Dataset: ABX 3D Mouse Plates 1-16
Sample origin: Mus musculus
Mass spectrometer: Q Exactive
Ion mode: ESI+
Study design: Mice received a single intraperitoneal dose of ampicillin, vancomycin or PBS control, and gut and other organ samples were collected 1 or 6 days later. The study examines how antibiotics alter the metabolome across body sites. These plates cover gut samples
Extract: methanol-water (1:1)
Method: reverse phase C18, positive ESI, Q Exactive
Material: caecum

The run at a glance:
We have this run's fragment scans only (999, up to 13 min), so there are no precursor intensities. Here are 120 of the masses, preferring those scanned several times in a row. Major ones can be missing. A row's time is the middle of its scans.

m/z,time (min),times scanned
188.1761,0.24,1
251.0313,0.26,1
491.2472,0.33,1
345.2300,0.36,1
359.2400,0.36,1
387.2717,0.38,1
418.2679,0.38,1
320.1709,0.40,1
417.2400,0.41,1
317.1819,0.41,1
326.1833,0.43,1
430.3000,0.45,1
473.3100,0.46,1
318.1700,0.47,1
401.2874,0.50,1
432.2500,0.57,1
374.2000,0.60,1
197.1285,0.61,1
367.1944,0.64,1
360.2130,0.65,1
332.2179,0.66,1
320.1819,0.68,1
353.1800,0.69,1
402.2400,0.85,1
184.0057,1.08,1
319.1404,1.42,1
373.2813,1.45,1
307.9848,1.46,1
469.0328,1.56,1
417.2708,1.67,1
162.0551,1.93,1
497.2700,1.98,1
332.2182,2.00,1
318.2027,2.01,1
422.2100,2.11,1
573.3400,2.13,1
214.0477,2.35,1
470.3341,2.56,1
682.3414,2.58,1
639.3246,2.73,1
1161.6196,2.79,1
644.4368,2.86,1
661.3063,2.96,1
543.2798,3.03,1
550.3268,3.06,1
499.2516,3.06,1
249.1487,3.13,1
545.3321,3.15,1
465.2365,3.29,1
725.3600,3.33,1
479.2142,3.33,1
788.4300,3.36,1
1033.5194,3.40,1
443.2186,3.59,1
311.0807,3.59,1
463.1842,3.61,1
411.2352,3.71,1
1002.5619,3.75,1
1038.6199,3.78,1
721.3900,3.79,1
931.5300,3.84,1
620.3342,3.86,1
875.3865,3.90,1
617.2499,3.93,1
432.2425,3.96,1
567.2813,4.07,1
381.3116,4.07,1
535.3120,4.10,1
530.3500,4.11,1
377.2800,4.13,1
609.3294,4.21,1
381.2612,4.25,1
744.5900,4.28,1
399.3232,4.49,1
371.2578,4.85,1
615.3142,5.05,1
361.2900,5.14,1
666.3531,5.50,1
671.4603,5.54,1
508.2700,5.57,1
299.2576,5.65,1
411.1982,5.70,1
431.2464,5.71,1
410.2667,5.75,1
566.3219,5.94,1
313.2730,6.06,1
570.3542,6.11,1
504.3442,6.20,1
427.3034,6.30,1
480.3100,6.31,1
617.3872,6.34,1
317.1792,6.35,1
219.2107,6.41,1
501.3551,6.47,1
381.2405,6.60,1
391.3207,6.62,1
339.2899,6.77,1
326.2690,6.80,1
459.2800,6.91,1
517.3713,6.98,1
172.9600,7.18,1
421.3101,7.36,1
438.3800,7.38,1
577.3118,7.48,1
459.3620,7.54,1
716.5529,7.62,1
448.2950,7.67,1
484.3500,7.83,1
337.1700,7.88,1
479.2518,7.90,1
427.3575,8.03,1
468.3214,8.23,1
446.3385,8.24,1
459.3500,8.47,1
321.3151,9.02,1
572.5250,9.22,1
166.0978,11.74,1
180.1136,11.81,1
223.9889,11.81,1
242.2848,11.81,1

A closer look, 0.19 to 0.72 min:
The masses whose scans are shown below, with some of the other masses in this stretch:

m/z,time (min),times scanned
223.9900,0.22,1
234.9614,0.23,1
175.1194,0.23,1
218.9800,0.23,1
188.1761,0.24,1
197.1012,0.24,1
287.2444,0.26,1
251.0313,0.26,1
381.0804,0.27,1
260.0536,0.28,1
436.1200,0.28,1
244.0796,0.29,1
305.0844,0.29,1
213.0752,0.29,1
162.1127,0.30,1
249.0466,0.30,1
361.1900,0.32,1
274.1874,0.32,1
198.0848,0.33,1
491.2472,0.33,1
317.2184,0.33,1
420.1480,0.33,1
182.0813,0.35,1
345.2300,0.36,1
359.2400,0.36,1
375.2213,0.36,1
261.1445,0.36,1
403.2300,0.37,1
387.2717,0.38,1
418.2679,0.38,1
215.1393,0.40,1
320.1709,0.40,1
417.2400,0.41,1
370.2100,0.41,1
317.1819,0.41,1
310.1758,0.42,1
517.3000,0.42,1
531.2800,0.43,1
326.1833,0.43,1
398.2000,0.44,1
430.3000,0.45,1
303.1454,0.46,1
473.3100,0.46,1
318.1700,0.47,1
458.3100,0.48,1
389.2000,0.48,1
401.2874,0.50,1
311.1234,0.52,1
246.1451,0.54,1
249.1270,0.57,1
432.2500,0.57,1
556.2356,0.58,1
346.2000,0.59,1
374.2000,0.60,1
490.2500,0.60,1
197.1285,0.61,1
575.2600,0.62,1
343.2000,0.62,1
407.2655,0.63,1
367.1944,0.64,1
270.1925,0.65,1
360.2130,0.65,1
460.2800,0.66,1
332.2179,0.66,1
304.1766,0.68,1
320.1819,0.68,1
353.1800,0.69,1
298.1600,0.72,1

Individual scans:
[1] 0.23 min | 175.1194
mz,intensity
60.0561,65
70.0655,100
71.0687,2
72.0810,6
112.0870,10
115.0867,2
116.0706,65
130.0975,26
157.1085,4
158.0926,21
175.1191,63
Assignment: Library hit: Arginine; C6H14N4O2; [M+H]+; N=C(N)NCCCC(N)C(=O)O. Stereochemistry is not determined.
Assigned peaks:
  175.1191 C6H15N4O2+ precursor
  158.0926 C6H12N3O2+ loss of NH3
  157.1085 C6H13N4O+ loss of H2O
  130.0975 C5H12N3O+ loss of CH3NO
  116.0706 C5H10NO2+ loss of CH5N3
  115.0867 C5H11N2O+ loss of CH4N2O
  112.0870 C5H10N3+ loss of CH5NO2
  72.0810 C4H10N+ loss of C2H5N3O2
  70.0655 C4H8N+ loss of C2H7N3O2

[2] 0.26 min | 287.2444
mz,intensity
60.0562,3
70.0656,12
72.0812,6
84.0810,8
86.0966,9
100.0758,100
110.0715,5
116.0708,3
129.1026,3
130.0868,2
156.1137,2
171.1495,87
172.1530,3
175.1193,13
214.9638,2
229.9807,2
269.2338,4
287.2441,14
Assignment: [M+H]+ of C14H30N4O2, probably N1,N12-Diacetylspermine, CC(=O)NCCCNCCCCNCCCNC(C)=O. Estimated probability 0.72.
Assigned peaks:
  287.2441 C14H31N4O2+ precursor
  175.1193 C6H15N4O2+ loss of C8H16
  171.1495 C9H19N2O+ loss of C5H12N2O
  110.0715 C5H8N3+
  100.0758 C5H10NO+ loss of C9H21N3O
  86.0966 C5H12N+
  84.0810 C5H10N+
  72.0812 C4H10N+
  70.0656 C4H8N+
Structure candidates for C14H30N4O2 [M+H]+, most likely first:
  N1,N12-Diacetylspermine, CC(=O)NCCCNCCCCNCCCNC(C)=O (0.72)
  other (0.28)

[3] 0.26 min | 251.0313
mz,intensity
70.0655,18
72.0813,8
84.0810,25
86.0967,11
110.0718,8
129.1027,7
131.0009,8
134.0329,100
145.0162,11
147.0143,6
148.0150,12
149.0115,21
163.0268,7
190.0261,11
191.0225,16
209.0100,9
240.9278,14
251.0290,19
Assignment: Unknown.

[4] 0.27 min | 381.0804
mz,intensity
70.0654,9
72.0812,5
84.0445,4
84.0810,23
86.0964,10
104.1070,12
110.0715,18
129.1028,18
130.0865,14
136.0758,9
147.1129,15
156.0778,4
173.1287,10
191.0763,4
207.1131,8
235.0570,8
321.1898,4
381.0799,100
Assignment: Likely inorganic or metal-containing ion. A better scan would help confirm this. Estimated probability 0.72.

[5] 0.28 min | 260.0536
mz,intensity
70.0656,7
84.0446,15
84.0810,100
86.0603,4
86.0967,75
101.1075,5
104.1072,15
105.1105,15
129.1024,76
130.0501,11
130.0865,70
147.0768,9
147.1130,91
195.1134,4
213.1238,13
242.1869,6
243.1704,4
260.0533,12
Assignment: Small ions: 130.0501 C5H8NO3+, 104.1072 C5H14NO+, 84.0446 C4H6NO+, 70.0656 C4H8N+.

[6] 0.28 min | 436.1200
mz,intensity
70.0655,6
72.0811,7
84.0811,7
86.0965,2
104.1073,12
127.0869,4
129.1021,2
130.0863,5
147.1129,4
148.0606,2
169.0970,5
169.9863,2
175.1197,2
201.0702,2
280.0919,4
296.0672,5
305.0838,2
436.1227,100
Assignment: Small ions: 147.1129 C6H15N2O2+, 130.0863 C6H12NO2+, 129.1021 C6H13N2O+, 127.0869 C6H11N2O+, 104.1073 C5H14NO+, 86.0965 C5H12N+, 84.0811 C5H10N+, 72.0811 C4H10N+, 70.0655 C4H8N+.

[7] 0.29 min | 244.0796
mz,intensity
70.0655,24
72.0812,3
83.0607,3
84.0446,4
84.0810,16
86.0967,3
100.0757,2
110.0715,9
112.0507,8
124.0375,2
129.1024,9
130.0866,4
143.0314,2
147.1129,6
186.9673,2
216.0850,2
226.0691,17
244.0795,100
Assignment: Ion formula probably C8H15NNaO6+. Estimated probability 0.87.
Assigned peaks:
  244.0795 C8H15NNaO6+ precursor
  226.0691 C8H13NNaO5+ loss of H2O
  216.0850 C7H15NNaO5+ loss of CO
  143.0314 C4H8NaO4+ loss of C4H7NO2
  130.0866 C6H12NO2+ loss of C2H3NaO4
  124.0375 C4H7NNaO2+ loss of C4H8O4
  100.0757 C5H10NO+ loss of C3H5NaO5
  86.0967 C5H12N+ loss of C3H3NaO6
  84.0810 C5H10N+ loss of C3H5NaO6
  84.0446 C4H6NO+ loss of C4H9NaO5
  72.0812 C4H10N+ loss of C4H5NaO6
  70.0655 C4H8N+ loss of C4H7NaO6
Structure candidates for C8H15NO6 [M+Na]+, most likely first:
  N-acetylglucosamine, CC(=O)NC1C(O)OC(CO)C(O)C1O (0.18)
  CN(C=O)C1C(O)OC(CO)C(O)C1O (0.13)
  N-Acetyl-D-Mannosamine, CC(=O)NC(C=O)C(O)C(O)C(O)CO (0.12)
  other (0.57)

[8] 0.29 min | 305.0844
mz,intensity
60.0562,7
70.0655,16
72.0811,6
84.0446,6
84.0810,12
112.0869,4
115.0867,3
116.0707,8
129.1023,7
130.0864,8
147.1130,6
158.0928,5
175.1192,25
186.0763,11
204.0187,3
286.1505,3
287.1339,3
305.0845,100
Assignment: Small ions: 158.0928 C6H12N3O2+, 130.0864 C6H12NO2+, 116.0707 C5H10NO2+, 115.0867 C5H11N2O+, 112.0869 C5H10N3+, 84.0810 C5H10N+, 84.0446 C4H6NO+, 72.0811 C4H10N+, 70.0655 C4H8N+.

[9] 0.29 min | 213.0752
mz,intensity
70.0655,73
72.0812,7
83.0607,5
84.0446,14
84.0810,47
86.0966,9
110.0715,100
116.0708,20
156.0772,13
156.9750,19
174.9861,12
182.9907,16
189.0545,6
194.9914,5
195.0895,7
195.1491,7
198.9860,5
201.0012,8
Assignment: Appears at about the same time as scan 1, and the two masses fit one molecule, C6H14N4O2, as [M+H]+ there and [M+K]+ here. Tentatively Arginine, NC(N)=NCCCC(N)C(=O)O or a related isomer (C6H14N4O2, [M+K]+). Estimated probability 0.56.
Assigned peaks:
  156.0772 C6H10N3O2+
  116.0708 C5H10NO2+ loss of CH4KN3
  110.0715 C5H8N3+
  86.0966 C5H12N+ loss of CH2KN3O2
  84.0810 C5H10N+ loss of CH4KN3O2
  84.0446 C4H6NO+ loss of C2H8KN3O
  83.0607 C4H7N2+ loss of C2H7KN2O2
  72.0812 C4H10N+ loss of C2H4KN3O2
  70.0655 C4H8N+ loss of C2H6KN3O2
Structure candidates for C6H14N4O2 [M+K]+, most likely first:
  Arginine, NC(N)=NCCCC(N)C(=O)O (0.32)
  other (0.68)

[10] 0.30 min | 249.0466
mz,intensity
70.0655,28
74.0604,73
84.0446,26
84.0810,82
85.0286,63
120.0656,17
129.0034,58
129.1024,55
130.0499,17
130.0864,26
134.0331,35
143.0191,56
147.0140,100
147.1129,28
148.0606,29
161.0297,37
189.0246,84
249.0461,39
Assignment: Losses from the precursor: C2H4O2 to 189.0246. Small ions: 130.0499 C5H8NO3+, 85.0286 C4H5O2+, 84.0446 C4H6NO+, 74.0604 C3H8NO+.

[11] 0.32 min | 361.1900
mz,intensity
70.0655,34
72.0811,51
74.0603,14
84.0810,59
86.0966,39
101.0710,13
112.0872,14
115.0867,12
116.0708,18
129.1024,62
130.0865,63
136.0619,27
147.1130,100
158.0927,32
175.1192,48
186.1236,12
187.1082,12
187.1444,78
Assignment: Small ions: 158.0927 C6H12N3O2+, 147.1130 C6H15N2O2+, 136.0619 C5H6N5+, 130.0865 C6H12NO2+, 129.1024 C6H13N2O+, 116.0708 C5H10NO2+, 115.0867 C5H11N2O+, 112.0872 C5H10N3+, 101.0710 C4H9N2O+, 86.0966 C5H12N+, 84.0810 C5H10N+, 74.0603 C3H8NO+, 72.0811 C4H10N+, 70.0655 C4H8N+. Tentative formulas, best first: C15H29N4O4S+ 0.44.

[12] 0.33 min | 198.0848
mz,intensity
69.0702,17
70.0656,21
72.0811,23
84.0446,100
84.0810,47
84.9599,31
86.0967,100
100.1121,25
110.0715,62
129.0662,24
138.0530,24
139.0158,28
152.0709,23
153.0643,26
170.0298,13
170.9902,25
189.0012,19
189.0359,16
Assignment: [M+Na]+ of C6H13N3O3; best candidate, uncertain: Citrulline, NC(=O)NCCCC(N)C(=O)O. Estimated probability 0.63. Class: Carboxylic acids and derivatives.
Assigned peaks:
  153.0643 C5H10N2NaO2+ loss of CH3NO
  138.0530 C5H9NNaO2+ loss of CH4N2O
  129.0662 C5H9N2O2+ loss of CH4NNaO
  110.0715 C5H8N3+
  86.0967 C5H12N+ loss of CHN2NaO3
  84.0810 C5H10N+ loss of CH3N2NaO3
  84.0446 C4H6NO+ loss of C2H7N2NaO2
  72.0811 C4H10N+ loss of C2H3N2NaO3
  70.0656 C4H8N+ loss of C2H5N2NaO3
  69.0702 C5H9+ loss of CH4N3NaO3
Structure candidates for C6H13N3O3 [M+Na]+, most likely first:
  Citrulline, NC(=O)NCCCC(N)C(=O)O (0.63)
  other (0.37)

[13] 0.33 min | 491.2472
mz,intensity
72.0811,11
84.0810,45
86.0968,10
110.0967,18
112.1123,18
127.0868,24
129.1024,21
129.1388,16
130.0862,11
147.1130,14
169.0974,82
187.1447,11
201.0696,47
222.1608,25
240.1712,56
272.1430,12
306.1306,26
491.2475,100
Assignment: Small ions: 169.0974 C8H13N2O2+, 147.1130 C6H15N2O2+, 130.0862 C6H12NO2+, 129.1388 C7H17N2+, 129.1024 C6H13N2O+, 127.0868 C6H11N2O+, 112.1123 C7H14N+, 110.0967 C7H12N+, 86.0968 C5H12N+, 84.0810 C5H10N+, 72.0811 C4H10N+. Tentative formulas, best first: C28H35N4O2S+ 0.16.

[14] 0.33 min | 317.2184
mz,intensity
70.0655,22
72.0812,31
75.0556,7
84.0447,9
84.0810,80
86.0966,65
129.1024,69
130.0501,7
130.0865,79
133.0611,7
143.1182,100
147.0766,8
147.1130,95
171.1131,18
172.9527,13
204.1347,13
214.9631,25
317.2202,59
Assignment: Likely formula C14H28N4O4 ([M+H]+, ion C14H29N4O4+). Estimated probability 1.00. Class: Polypeptides.
Assigned peaks:
  317.2202 C14H29N4O4+ precursor
  204.1347 C8H18N3O3+ loss of C6H11NO
  171.1131 C8H15N2O2+ loss of C6H14N2O2
  147.1130 C6H15N2O2+ loss of C8H14N2O2
  147.0766 C5H11N2O3+ loss of C9H18N2O
  143.1182 C7H15N2O+ loss of C7H14N2O3
  133.0611 C4H9N2O3+ loss of C10H20N2O
  130.0865 C6H12NO2+ loss of C8H17N3O2
  130.0501 C5H8NO3+ loss of C9H21N3O
  129.1024 C6H13N2O+ loss of C8H16N2O3
  86.0966 C5H12N+
  84.0810 C5H10N+
  84.0447 C4H6NO+
  75.0556 C2H7N2O+
  72.0812 C4H10N+
  70.0655 C4H8N+
Structure candidates for C14H28N4O4 [M+H]+, most likely first:
  leucylglycyllysine, CC(C)CC(N)C(=O)NCC(=O)NC(CCCCN)C(=O)O (0.09)
  isoleucylglycyllysine, CCC(C)C(N)C(=O)NCC(=O)NC(CCCCN)C(=O)O (0.07)
  glycylisoleucyllysine, CCC(C)C(NC(=O)CN)C(=O)NC(CCCCN)C(=O)O (0.04)
  other (0.80)

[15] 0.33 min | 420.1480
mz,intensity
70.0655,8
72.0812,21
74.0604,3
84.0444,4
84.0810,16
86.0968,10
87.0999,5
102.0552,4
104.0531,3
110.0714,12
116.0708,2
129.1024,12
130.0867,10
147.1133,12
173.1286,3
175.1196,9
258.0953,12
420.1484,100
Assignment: Losses from the precursor: C6H10O5 to 258.0953. Small ions: 173.1286 C8H17N2O2+, 147.1133 C6H15N2O2+, 130.0867 C6H12NO2+, 129.1024 C6H13N2O+, 116.0708 C5H10NO2+, 110.0714 C5H8N3+, 102.0552 C4H8NO2+, 86.0968 C5H12N+, 84.0810 C5H10N+, 84.0444 C4H6NO+, 74.0604 C3H8NO+, 72.0812 C4H10N+, 70.0655 C4H8N+.

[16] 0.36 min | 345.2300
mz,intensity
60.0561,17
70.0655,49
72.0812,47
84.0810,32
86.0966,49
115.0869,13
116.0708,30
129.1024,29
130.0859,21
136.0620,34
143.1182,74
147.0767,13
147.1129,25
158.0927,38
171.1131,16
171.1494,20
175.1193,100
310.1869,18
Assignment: Small ions: 171.1494 C9H19N2O+, 171.1131 C8H15N2O2+, 158.0927 C6H12N3O2+, 147.1129 C6H15N2O2+, 143.1182 C7H15N2O+, 136.0620 C5H6N5+, 129.1024 C6H13N2O+, 116.0708 C5H10NO2+, 115.0869 C5H11N2O+, 86.0966 C5H12N+, 84.0810 C5H10N+, 72.0812 C4H10N+, 70.0655 C4H8N+.

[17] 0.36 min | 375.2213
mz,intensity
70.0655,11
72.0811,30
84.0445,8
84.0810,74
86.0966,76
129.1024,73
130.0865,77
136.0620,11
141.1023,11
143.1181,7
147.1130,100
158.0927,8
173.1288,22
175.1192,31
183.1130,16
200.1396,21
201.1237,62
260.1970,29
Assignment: Small ions: 173.1288 C8H17N2O2+, 158.0927 C6H12N3O2+, 147.1130 C6H15N2O2+, 143.1181 C7H15N2O+, 141.1023 C7H13N2O+, 136.0620 C5H6N5+, 130.0865 C6H12NO2+, 129.1024 C6H13N2O+, 86.0966 C5H12N+, 84.0810 C5H10N+, 84.0445 C4H6NO+, 72.0811 C4H10N+, 70.0655 C4H8N+.

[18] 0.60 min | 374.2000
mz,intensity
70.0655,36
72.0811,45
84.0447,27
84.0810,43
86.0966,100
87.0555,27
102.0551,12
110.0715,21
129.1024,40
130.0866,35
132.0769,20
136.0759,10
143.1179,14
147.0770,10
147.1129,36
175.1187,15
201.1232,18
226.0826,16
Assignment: Small ions: 147.1129 C6H15N2O2+, 147.0770 C5H11N2O3+, 143.1179 C7H15N2O+, 136.0759 C8H10NO+, 130.0866 C6H12NO2+, 129.1024 C6H13N2O+, 110.0715 C5H8N3+, 102.0551 C4H8NO2+, 87.0555 C3H7N2O+, 86.0966 C5H12N+, 84.0810 C5H10N+, 84.0447 C4H6NO+, 72.0811 C4H10N+, 70.0655 C4H8N+.

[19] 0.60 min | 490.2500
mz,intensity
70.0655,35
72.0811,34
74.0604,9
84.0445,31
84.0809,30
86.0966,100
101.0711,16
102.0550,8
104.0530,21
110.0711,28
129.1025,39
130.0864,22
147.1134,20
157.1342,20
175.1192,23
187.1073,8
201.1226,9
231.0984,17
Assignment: Ion formula probably C20H36N5O9+. A better scan would help confirm this. Estimated probability 0.72.
Assigned peaks:
  231.0984 C9H15N2O5+
  187.1073 C8H15N2O3+
  175.1192 C6H15N4O2+
  157.1342 C8H17N2O+
  147.1134 C6H15N2O2+
  130.0864 C6H12NO2+
  129.1025 C6H13N2O+
  110.0711 C5H8N3+
  102.0550 C4H8NO2+
  101.0711 C4H9N2O+
  86.0966 C5H12N+
  84.0809 C5H10N+
  84.0445 C4H6NO+
  74.0604 C3H8NO+
  72.0811 C4H10N+
  70.0655 C4H8N+

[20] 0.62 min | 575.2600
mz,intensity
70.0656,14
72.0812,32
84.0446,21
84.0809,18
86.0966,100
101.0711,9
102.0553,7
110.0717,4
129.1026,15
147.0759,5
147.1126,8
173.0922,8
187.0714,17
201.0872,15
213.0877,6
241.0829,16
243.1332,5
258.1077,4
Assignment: Small ions: 173.0922 C7H13N2O3+, 147.1126 C6H15N2O2+, 129.1026 C6H13N2O+, 102.0553 C4H8NO2+, 101.0711 C4H9N2O+, 86.0966 C5H12N+, 84.0809 C5H10N+, 84.0446 C4H6NO+, 72.0812 C4H10N+, 70.0656 C4H8N+.

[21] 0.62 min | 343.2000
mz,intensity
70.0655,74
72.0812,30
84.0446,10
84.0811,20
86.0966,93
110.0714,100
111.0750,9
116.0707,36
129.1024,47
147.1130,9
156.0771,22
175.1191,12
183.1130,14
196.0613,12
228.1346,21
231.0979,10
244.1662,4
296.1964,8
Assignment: Small ions: 147.1130 C6H15N2O2+, 129.1024 C6H13N2O+, 116.0707 C5H10NO2+, 110.0714 C5H8N3+, 86.0966 C5H12N+, 84.0811 C5H10N+, 84.0446 C4H6NO+, 72.0812 C4H10N+, 70.0655 C4H8N+.

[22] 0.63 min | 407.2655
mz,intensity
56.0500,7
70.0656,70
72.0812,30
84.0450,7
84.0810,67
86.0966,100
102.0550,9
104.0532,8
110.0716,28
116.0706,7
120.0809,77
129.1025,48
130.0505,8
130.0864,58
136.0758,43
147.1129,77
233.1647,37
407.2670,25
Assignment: Likely formula C21H34N4O4 ([M+H]+, ion C21H35N4O4+). Estimated probability 1.00.
Assigned peaks:
  407.2670 C21H35N4O4+ precursor
  233.1647 C14H21N2O+ loss of C7H14N2O3
  147.1129 C6H15N2O2+
  136.0758 C8H10NO+
  130.0864 C6H12NO2+
  130.0505 C5H8NO3+
  129.1025 C6H13N2O+
  120.0809 C8H10N+
  116.0706 C5H10NO2+
  110.0716 C5H8N3+
  102.0550 C4H8NO2+
  86.0966 C5H12N+
  84.0810 C5H10N+
  84.0450 C4H6NO+
  72.0812 C4H10N+
  70.0656 C4H8N+
  56.0500 C3H6N+
Structure candidates for C21H34N4O4 [M+H]+, most likely first:
  phenylalanylleucyllysine, CC(C)CC(NC(=O)C(N)Cc1ccccc1)C(=O)NC(CCCCN)C(=O)O (0.19)
  FIK, CCC(C)C(NC(=O)C(N)Cc1ccccc1)C(=O)NC(CCCCN)C(=O)O (0.13)
  leucylphenylalanyllysine, CC(C)CC(N)C(=O)NC(Cc1ccccc1)C(=O)NC(CCCCN)C(=O)O (0.03)
  other (0.65)

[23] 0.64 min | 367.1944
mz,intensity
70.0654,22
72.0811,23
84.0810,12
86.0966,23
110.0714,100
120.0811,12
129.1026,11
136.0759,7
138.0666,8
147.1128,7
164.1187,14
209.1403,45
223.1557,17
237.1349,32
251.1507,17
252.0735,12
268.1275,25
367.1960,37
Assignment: Ion formula probably C15H28N4NaO5+. Another ion of the same compound would help confirm this. Estimated probability 0.62.
Assigned peaks:
  367.1960 C15H28N4NaO5+ precursor
  268.1275 C10H19N3NaO4+ loss of C5H9NO
  251.1507 C12H19N4O2+
  237.1349 C11H17N4O2+
  223.1557 C11H19N4O+ loss of C4H9NaO4
  209.1403 C10H17N4O+ loss of C5H11NaO4
  164.1187 C9H14N3+
  147.1128 C6H15N2O2+
  138.0666 C6H8N3O+
  136.0759 C8H10NO+
  129.1026 C6H13N2O+
  120.0811 C8H10N+
  110.0714 C5H8N3+
  86.0966 C5H12N+
  84.0810 C5H10N+
  72.0811 C4H10N+
  70.0654 C4H8N+

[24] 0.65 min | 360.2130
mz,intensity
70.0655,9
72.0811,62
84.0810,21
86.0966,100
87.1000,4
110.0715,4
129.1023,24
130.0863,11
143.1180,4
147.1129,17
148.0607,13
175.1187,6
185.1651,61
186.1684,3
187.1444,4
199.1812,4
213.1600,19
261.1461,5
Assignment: Tentatively Leu-Val-Glu, CC(C)CC(N)C(=O)NC(C(=O)NC(CCC(=O)O)C(=O)O)C(C)C or a related isomer (C16H29N3O6, [M+H]+). Estimated probability 0.50. Class: Polypeptides.
Assigned peaks:
  213.1600 C11H21N2O2+ loss of C5H9NO4
  185.1651 C10H21N2O+ loss of C6H9NO5
  148.0607 C5H10NO4+
  147.1129 C6H15N2O2+
  143.1180 C7H15N2O+
  130.0863 C6H12NO2+
  129.1023 C6H13N2O+
  86.0966 C5H12N+
  84.0810 C5H10N+
  72.0811 C4H10N+
  70.0655 C4H8N+
Structure candidates for C16H29N3O6 [M+H]+, most likely first:
  Leu-Val-Glu, CC(C)CC(N)C(=O)NC(C(=O)NC(CCC(=O)O)C(=O)O)C(C)C (0.08)
  Val-Leu-Glu, CC(C)CC(NC(=O)C(N)C(C)C)C(=O)NC(CCC(=O)O)C(=O)O (0.06)
  other (0.86)

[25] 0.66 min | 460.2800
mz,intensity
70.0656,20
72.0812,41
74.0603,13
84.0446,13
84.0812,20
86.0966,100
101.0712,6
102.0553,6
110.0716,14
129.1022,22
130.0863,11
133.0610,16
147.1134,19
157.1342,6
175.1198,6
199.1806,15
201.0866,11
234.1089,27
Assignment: Small ions: 157.1342 C8H17N2O+, 147.1134 C6H15N2O2+, 130.0863 C6H12NO2+, 129.1022 C6H13N2O+, 110.0716 C5H8N3+, 102.0553 C4H8NO2+, 101.0712 C4H9N2O+, 86.0966 C5H12N+, 84.0812 C5H10N+, 84.0446 C4H6NO+, 74.0603 C3H8NO+, 72.0812 C4H10N+, 70.0656 C4H8N+. Tentative formulas, best first: C25H38N3O5+ 0.29.

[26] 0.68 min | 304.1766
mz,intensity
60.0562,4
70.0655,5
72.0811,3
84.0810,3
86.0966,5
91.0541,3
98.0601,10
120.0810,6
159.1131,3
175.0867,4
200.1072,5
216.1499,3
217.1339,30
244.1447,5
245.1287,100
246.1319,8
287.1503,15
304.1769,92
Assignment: [M+H]+ of C15H21N5O2; probably N=C(N)NCCCC1NC(=O)C(Cc2ccccc2)NC1=O or a near isomer. Estimated probability 0.76. Class: Carboxylic acids and derivatives.
Assigned peaks:
  304.1769 C15H22N5O2+ precursor
  287.1503 C15H19N4O2+ loss of NH3
  245.1287 C14H17N2O2+ loss of CH5N3
  244.1447 C14H18N3O+ loss of CH4N2O
  217.1339 C13H17N2O+ loss of C2H5N3O
  200.1072 C13H14NO+ loss of C2H8N4O
  120.0810 C8H10N+ loss of C7H12N4O2
  98.0601 C5H8NO+
  86.0966 C5H12N+
  70.0655 C4H8N+

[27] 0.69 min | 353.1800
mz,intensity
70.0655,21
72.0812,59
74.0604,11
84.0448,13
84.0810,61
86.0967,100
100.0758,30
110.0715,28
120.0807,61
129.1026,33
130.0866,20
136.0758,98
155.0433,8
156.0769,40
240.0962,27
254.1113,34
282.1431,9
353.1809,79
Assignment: Small ions: 156.0769 C6H10N3O2+, 136.0758 C8H10NO+, 130.0866 C6H12NO2+, 129.1026 C6H13N2O+, 120.0807 C8H10N+, 110.0715 C5H8N3+, 100.0758 C5H10NO+, 86.0967 C5H12N+, 84.0810 C5H10N+, 84.0448 C4H6NO+, 74.0604 C3H8NO+, 72.0812 C4H10N+, 70.0655 C4H8N+.

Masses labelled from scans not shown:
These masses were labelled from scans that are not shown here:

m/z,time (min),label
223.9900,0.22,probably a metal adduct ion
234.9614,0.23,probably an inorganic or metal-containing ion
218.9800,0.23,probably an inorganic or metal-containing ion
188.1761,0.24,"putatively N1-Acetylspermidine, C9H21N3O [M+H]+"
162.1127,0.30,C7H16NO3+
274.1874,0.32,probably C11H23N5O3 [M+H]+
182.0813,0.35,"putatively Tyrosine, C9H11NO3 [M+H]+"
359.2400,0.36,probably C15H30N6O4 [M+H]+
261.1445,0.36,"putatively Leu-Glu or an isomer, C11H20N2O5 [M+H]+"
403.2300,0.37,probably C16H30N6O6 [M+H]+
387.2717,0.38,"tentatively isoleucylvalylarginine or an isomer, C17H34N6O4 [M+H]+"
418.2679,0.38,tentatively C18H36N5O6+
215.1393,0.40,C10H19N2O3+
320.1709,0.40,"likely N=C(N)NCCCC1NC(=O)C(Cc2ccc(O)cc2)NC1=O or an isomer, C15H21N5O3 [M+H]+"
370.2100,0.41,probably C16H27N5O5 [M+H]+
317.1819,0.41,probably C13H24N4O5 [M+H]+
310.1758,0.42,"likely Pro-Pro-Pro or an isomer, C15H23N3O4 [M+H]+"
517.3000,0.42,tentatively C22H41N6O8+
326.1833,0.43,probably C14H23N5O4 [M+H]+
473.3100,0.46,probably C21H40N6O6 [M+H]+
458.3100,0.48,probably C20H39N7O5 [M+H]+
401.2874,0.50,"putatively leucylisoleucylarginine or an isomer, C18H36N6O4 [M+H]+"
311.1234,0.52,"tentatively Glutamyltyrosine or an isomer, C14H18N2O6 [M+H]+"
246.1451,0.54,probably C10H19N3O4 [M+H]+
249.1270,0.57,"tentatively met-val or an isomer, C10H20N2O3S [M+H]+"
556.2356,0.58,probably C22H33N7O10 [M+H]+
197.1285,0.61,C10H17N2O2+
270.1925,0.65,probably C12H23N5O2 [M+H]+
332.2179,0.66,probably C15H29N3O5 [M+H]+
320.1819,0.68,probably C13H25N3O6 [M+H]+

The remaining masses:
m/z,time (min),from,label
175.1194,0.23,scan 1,"putatively Arginine, C6H14N4O2 [M+H]+"
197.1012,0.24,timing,probably [M+Na]+ of the molecule that gives 175.1194 (putatively Arginine)
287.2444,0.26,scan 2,"likely N1,N12-Diacetylspermine, C14H30N4O2 [M+H]+"
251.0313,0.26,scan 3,unlabelled
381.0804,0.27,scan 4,probably an inorganic or metal-containing ion
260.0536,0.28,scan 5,unlabelled
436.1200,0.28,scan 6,unlabelled
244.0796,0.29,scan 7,tentatively C8H15NNaO6+
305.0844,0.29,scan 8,unlabelled
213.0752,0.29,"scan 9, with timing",probably [M+K]+ of the molecule that gives 175.1194 (putatively Arginine)
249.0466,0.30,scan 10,unlabelled
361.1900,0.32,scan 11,unlabelled
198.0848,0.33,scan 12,"tentatively Citrulline, C6H13N3O3 [M+Na]+"
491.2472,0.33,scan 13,unlabelled
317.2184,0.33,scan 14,probably C14H28N4O4 [M+H]+
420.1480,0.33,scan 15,unlabelled
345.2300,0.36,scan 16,unlabelled
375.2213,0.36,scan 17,unlabelled
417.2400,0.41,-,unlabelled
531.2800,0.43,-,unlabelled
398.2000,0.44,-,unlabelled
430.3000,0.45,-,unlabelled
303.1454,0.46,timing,probably [M+H-NH3]+ of the molecule that gives 320.1709 (likely N=C(N)NCCCC1NC(=O)C(Cc2ccc(O)cc2)NC1=O or an isomer)
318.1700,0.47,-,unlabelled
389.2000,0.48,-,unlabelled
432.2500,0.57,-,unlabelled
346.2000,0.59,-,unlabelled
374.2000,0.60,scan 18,unlabelled
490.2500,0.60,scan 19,tentatively C20H36N5O9+
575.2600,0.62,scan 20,unlabelled
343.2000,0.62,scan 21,unlabelled
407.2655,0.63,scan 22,probably C21H34N4O4 [M+H]+
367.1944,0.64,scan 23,tentatively C15H28N4NaO5+
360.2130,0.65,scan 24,"tentatively Leu-Val-Glu or an isomer, C16H29N3O6 [M+H]+"
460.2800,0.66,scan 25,unlabelled
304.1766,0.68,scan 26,"likely N=C(N)NCCCC1NC(=O)C(Cc2ccccc2)NC1=O or an isomer, C15H21N5O2 [M+H]+"
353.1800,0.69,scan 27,unlabelled
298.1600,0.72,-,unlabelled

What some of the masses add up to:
- At 0.23 min, 3 masses probably come from one molecule, putatively Arginine (C6H14N4O2): 175.1194 [M+H]+, 197.1012 [M+Na]+ and 213.0752 [M+K]+.
- At 0.40 min, 2 masses probably come from one molecule, likely N=C(N)NCCCC1NC(=O)C(Cc2ccc(O)cc2)NC1=O or an isomer (C15H21N5O3): 320.1709 [M+H]+ and 303.1454 [M+H-NH3]+.